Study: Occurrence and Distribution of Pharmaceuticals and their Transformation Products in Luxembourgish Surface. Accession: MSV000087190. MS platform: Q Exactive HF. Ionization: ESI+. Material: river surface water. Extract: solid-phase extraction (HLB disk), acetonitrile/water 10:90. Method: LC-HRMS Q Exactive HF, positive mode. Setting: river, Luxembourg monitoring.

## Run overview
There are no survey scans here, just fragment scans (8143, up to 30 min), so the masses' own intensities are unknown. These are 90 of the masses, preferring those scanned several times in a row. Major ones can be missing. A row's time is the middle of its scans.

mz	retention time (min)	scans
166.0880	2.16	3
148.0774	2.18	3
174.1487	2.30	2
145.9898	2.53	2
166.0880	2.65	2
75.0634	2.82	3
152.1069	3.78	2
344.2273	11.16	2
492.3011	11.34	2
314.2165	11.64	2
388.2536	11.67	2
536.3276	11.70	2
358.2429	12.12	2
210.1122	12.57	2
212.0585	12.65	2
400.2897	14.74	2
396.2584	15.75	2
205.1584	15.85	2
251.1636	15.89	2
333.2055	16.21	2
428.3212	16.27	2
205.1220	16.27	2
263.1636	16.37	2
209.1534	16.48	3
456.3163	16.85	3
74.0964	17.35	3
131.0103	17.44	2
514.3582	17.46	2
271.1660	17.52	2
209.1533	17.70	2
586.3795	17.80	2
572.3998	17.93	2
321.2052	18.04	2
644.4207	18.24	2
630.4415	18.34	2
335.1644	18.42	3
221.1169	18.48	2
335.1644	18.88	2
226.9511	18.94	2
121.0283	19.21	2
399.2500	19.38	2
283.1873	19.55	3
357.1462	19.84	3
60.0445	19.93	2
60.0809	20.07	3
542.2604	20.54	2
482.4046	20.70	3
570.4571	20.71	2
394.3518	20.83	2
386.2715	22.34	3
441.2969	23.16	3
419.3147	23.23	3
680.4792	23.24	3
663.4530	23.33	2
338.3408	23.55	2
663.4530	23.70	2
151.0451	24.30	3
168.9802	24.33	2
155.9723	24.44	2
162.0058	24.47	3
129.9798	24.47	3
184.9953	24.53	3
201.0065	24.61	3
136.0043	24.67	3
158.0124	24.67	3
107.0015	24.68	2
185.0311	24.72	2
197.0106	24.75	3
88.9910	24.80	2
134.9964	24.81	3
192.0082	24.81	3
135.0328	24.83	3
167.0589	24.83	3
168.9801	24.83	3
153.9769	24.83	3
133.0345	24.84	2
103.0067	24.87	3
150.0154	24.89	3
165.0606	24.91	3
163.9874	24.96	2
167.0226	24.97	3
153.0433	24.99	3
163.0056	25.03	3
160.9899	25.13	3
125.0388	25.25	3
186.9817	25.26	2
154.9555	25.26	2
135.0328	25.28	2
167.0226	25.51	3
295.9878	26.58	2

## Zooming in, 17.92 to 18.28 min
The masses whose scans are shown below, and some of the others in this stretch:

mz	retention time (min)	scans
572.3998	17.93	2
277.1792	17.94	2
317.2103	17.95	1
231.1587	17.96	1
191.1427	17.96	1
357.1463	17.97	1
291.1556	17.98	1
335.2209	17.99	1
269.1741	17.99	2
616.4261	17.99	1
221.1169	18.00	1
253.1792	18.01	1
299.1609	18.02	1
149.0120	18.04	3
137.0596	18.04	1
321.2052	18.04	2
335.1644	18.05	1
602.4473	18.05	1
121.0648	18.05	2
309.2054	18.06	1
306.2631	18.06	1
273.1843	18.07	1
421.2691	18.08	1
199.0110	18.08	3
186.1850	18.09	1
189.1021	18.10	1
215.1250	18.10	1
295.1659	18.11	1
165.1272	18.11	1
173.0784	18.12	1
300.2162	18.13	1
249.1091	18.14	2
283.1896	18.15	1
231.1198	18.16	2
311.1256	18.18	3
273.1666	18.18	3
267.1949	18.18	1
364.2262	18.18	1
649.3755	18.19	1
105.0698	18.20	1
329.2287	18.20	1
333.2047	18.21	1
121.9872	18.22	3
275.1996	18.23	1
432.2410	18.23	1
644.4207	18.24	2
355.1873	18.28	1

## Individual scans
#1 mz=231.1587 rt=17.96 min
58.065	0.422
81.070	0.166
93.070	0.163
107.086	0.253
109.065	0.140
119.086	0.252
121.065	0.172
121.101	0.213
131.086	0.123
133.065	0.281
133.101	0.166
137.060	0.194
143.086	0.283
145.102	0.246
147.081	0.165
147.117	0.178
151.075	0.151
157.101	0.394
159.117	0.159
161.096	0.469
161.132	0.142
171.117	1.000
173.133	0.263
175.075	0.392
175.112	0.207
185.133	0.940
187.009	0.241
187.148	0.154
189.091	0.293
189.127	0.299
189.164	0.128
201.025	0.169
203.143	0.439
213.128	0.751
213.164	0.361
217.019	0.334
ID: Best ion formula, uncertain: C12H23O4+. Another ion of the same compound would help confirm this.

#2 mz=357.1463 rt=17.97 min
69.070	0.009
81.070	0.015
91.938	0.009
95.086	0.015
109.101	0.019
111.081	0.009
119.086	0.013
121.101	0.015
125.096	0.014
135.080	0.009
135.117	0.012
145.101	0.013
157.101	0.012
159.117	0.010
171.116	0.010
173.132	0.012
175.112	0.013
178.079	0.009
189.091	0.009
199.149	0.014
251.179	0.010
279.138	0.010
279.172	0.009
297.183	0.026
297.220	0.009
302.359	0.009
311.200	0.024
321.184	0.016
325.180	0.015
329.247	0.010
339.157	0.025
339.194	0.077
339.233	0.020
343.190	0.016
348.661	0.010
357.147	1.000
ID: Small ions: 173.132 C13H17+, 171.116 C13H15+, 159.117 C12H15+, 157.101 C12H13+, 145.101 C11H13+, 135.117 C10H15+, 125.096 C8H13O+, 121.101 C9H13+, 119.086 C9H11+, 111.081 C7H11O+, 109.101 C8H13+, 95.086 C7H11+, 81.070 C6H9+, 69.070 C5H9+. No confident formula. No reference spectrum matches.

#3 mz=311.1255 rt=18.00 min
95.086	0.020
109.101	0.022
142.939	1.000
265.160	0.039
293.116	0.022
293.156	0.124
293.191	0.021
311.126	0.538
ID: Best ion formula, uncertain: C17H20NaO4+. Another ion of the same compound would help confirm this.

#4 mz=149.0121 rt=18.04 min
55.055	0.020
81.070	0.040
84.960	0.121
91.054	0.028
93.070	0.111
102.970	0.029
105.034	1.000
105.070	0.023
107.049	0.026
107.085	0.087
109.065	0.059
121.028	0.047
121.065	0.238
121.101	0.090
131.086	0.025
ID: No confident formula. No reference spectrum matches.

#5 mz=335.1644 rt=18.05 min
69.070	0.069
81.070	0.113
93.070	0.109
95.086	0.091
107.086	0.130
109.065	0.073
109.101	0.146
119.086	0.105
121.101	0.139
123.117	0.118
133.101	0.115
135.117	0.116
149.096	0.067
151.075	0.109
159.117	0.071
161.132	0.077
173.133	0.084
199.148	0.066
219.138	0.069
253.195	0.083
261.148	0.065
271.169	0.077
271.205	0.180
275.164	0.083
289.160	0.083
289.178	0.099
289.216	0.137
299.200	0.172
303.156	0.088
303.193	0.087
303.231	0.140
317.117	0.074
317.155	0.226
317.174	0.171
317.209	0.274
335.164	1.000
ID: Best ion formula, uncertain: C22H23O3+. A better scan would help confirm this.
Fragment ions:
- 69.070: C5H9+
- 81.070: C6H9+
- 93.070: C7H9+
- 95.086: C7H11+
- 107.086: C8H11+
- 109.065: C7H9O+
- 109.101: C8H13+
- 119.086: C9H11+
- 121.101: C9H13+
- 123.117: C9H15+
- 133.101: C10H13+
- 135.117: C10H15+
- 149.096: C10H13O+
- 151.075: C9H11O2+
- 159.117: C12H15+
- 161.132: C12H17+
- 173.133: C13H17+
- 199.148: C15H19+
- 219.138: C14H19O2+
- 289.160: C21H21O+
- 317.155: C22H21O2+
- 335.164: C22H23O3+ precursor

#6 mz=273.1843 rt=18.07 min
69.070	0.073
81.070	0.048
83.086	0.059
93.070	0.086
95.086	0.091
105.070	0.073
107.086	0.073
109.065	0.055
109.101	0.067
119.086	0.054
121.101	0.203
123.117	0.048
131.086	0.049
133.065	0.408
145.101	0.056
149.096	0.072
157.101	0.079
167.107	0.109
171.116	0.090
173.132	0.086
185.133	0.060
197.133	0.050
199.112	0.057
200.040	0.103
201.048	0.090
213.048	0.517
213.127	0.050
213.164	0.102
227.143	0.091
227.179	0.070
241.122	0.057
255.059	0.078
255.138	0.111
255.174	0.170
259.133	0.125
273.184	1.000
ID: The ion is C18H25O2+. A better scan would help confirm this.
Fragment ions:
- 69.070: C5H9+
- 81.070: C6H9+
- 83.086: C6H11+
- 93.070: C7H9+
- 95.086: C7H11+
- 105.070: C8H9+
- 107.086: C8H11+
- 109.065: C7H9O+
- 109.101: C8H13+
- 119.086: C9H11+
- 121.101: C9H13+
- 123.117: C9H15+
- 131.086: C10H11+
- 133.065: C9H9O+
- 145.101: C11H13+
- 149.096: C10H13O+
- 157.101: C12H13+
- 167.107: C10H15O2+
- 171.116: C13H15+
- 173.132: C13H17+
- 185.133: C14H17+
- 197.133: C15H17+
- 199.112: C14H15O+
- 213.127: C15H17O+
- 213.164: C16H21+
- 227.143: C16H19O+
- 227.179: C17H23+
- 255.174: C18H23O+
- 273.184: C18H25O2+ precursor

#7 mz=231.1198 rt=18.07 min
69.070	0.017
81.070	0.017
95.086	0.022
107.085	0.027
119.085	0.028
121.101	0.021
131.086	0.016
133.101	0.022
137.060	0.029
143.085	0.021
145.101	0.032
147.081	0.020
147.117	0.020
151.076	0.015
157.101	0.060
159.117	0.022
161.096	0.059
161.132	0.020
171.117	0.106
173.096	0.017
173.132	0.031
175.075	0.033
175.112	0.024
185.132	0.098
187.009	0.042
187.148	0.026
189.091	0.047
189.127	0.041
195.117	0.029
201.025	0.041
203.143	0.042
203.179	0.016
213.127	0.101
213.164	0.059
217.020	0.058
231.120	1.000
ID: Small ions: 173.132 C13H17+, 171.117 C13H15+, 159.117 C12H15+, 157.101 C12H13+, 147.117 C11H15+, 145.101 C11H13+, 143.085 C11H11+, 133.101 C10H13+, 131.086 C10H11+, 121.101 C9H13+, 119.085 C9H11+, 107.085 C8H11+, 95.086 C7H11+, 81.070 C6H9+, 69.070 C5H9+. No confident formula. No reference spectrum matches.

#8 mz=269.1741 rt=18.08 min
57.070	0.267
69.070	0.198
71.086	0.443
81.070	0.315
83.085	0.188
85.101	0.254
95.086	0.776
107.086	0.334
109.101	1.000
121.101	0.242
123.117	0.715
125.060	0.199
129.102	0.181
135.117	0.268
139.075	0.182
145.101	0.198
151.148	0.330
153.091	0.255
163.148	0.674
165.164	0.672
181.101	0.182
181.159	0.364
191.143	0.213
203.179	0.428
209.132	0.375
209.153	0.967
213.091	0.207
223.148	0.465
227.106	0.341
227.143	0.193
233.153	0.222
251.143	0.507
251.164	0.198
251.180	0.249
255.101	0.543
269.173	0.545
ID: Losses from the precursor: H2O to 251.164, 2 H2O to 233.153, C2H4O2 to 209.153, C6H10O4 to 123.117. Tentative formulas, best first: C15H25O4+, score 0.79. If C15H25O4+: fragments: 251.164 C15H23O3+, 233.153 C15H21O2+, 209.153 C13H21O2+, 191.143 C13H19O+, 181.159 C12H21O+, 181.101 C14H13+, 165.164 C12H21+, 163.148 C12H19+, 153.091 C9H13O2+, 151.148 C11H19+, 145.101 C11H13+, 139.075 C8H11O2+, 135.117 C10H15+, 125.060 C7H9O2+, 123.117 C9H15+, 121.101 C9H13+, 109.101 C8H13+, 107.086 C8H11+, 95.086 C7H11+, 85.101 C6H13+, 83.085 C6H11+, 81.070 C6H9+, 71.086 C5H11+, 69.070 C5H9+, 57.070 C4H9+. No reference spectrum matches.

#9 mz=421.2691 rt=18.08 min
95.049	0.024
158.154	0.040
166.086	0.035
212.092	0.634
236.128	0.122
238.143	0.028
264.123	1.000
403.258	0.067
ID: Best ion formula, uncertain: C23H37N2O5+.
Fragment ions:
- 212.092: C10H14NO4+
- 236.128: C13H18NO3+
- 264.123: C14H18NO4+
- 403.258: C23H35N2O4+

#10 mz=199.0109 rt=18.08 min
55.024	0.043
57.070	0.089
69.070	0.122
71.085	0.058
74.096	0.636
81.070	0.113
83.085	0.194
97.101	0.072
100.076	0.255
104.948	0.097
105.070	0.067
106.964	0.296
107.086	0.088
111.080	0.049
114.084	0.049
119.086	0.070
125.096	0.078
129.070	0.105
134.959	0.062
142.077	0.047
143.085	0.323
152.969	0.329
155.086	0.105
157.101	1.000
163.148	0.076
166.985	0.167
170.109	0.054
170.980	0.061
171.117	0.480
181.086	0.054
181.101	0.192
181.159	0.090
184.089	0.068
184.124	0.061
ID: Likely nickel adduct ion: NiC4H13O5+.

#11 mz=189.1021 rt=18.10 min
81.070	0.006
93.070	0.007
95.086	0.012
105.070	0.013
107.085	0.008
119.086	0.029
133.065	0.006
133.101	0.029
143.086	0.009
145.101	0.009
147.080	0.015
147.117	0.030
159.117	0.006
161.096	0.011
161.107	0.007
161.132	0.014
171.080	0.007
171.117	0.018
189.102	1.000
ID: Best ion formula, uncertain: C11H13N2O+.
Chance of each structure for C11H12N2O [M+H]+:
- Antipyrine, Cc1cc(=O)n(-c2ccccc2)n1C (0.21)
- none of these (0.79)
Fragment ions:
- 81.070: C6H9+
- 93.070: C7H9+
- 95.086: C7H11+
- 105.070: C8H9+
- 107.085: C8H11+
- 119.086: C9H11+
- 133.065: C9H9O+
- 133.101: C10H13+
- 147.080: C10H11O+
- 161.107: C10H13N2+
- 189.102: C11H13N2O+ precursor

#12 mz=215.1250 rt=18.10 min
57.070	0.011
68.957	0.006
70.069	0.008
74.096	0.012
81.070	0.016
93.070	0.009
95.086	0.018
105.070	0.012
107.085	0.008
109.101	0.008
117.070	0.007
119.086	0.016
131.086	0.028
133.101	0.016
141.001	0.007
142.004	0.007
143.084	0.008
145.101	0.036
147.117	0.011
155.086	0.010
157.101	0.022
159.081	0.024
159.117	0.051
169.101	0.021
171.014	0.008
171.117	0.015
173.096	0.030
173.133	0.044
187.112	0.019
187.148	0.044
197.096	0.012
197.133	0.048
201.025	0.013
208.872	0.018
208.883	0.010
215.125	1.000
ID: Small ions: 74.096 C4H12N+, 57.070 C4H9+. No confident formula. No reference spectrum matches.

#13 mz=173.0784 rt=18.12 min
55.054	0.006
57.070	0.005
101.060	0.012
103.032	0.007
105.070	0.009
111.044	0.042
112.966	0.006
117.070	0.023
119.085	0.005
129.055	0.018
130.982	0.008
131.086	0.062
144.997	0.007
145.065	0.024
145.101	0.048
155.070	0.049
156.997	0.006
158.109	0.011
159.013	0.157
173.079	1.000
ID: Best ion formula, uncertain: C6H14NaO4+. Another ion of the same compound would help confirm this.

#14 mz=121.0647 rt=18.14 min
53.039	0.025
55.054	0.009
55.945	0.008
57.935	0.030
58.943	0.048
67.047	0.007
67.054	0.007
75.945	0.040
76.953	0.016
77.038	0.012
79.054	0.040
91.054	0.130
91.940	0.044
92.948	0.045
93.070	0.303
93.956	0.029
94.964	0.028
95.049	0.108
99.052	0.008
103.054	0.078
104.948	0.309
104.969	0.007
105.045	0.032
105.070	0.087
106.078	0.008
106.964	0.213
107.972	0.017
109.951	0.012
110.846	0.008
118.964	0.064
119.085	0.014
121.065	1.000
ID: The ion is C8H9O+.

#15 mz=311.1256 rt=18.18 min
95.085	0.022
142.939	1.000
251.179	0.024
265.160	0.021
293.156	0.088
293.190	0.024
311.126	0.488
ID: Best ion formula, uncertain: C17H20NaO4+. Another ion of the same compound would help confirm this.

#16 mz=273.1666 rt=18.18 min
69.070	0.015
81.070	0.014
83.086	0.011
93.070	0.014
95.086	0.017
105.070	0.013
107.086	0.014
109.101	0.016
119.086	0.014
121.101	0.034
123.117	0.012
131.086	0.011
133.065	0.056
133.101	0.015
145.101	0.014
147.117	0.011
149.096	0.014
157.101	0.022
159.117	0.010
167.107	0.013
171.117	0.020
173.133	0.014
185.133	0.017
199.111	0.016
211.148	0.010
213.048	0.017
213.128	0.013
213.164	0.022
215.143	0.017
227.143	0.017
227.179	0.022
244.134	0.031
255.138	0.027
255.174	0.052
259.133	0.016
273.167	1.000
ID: Small ions: 173.133 C13H17+, 171.117 C13H15+, 159.117 C12H15+, 157.101 C12H13+, 147.117 C11H15+, 145.101 C11H13+, 133.101 C10H13+, 131.086 C10H11+, 123.117 C9H15+, 121.101 C9H13+, 119.086 C9H11+, 109.101 C8H13+, 107.086 C8H11+, 105.070 C8H9+, 95.086 C7H11+, 93.070 C7H9+, 83.086 C6H11+, 81.070 C6H9+, 69.070 C5H9+. No confident formula. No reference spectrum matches.

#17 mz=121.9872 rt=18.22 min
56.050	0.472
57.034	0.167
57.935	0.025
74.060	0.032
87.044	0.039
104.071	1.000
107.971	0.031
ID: Reads as inorganic or metal-containing ion. A better scan would help confirm this.

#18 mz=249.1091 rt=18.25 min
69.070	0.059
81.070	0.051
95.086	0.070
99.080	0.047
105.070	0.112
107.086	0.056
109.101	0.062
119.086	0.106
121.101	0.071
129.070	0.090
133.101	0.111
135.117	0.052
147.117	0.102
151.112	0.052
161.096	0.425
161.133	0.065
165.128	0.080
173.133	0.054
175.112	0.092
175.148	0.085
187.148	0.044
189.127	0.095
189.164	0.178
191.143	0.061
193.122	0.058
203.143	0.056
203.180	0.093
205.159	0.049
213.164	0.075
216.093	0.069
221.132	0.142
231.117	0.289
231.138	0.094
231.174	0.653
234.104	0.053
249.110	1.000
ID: Best ion formula, uncertain: C12H18NaO4+. Another ion of the same compound would help confirm this.

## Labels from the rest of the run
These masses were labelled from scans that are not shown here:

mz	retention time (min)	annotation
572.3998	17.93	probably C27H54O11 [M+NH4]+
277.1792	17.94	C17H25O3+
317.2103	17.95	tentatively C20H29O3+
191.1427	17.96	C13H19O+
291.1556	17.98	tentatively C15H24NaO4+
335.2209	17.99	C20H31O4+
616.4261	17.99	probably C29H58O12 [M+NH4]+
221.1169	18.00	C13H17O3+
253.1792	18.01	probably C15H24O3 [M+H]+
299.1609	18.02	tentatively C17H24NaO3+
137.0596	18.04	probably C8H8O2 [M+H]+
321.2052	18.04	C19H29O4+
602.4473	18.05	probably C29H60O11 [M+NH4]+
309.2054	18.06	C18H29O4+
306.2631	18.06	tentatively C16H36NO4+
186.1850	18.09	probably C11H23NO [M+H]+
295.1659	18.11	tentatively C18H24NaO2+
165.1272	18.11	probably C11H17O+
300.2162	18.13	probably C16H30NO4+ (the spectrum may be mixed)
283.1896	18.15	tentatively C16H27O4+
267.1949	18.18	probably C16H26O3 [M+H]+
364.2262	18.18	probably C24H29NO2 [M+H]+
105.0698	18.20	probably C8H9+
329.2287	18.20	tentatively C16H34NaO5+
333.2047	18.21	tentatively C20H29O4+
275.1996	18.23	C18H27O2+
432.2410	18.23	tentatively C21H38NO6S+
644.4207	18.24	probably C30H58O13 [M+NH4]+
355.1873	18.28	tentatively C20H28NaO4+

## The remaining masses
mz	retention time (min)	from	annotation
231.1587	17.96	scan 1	tentatively C12H23O4+
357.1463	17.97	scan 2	not assigned
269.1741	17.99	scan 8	not assigned
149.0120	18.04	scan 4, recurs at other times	not assigned (perhaps background, or a peak's tail)
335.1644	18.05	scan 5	tentatively C22H23O3+
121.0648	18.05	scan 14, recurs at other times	probably C8H9O+ (perhaps background, or a peak's tail)
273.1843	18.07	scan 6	probably C18H25O2+
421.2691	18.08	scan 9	tentatively C23H37N2O5+
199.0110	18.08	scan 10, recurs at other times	probably a nickel adduct ion (perhaps background, or a peak's tail)
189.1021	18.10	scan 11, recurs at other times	tentatively C11H13N2O+ (perhaps background, or a peak's tail)
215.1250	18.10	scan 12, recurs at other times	not assigned (perhaps background, or a peak's tail)
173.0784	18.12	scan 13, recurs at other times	tentatively C6H14NaO4+ (perhaps background, or a peak's tail)
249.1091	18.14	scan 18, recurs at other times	tentatively C12H18NaO4+ (perhaps background, or a peak's tail)
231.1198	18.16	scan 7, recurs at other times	not assigned (perhaps background, or a peak's tail)
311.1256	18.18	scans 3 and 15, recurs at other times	tentatively C17H20NaO4+ (perhaps background, or a peak's tail)
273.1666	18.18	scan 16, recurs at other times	not assigned (perhaps background, or a peak's tail)
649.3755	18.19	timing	probably [M+Na]+ of the molecule that gives 644.4207 (C30H58O13)
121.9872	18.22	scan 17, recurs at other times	probably an inorganic or metal-containing ion (perhaps background, or a peak's tail)

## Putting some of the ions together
- At 18.24 min, 2 masses probably come from one molecule, C30H58O13: 644.4207 [M+NH4]+ and 649.3755 [M+Na]+.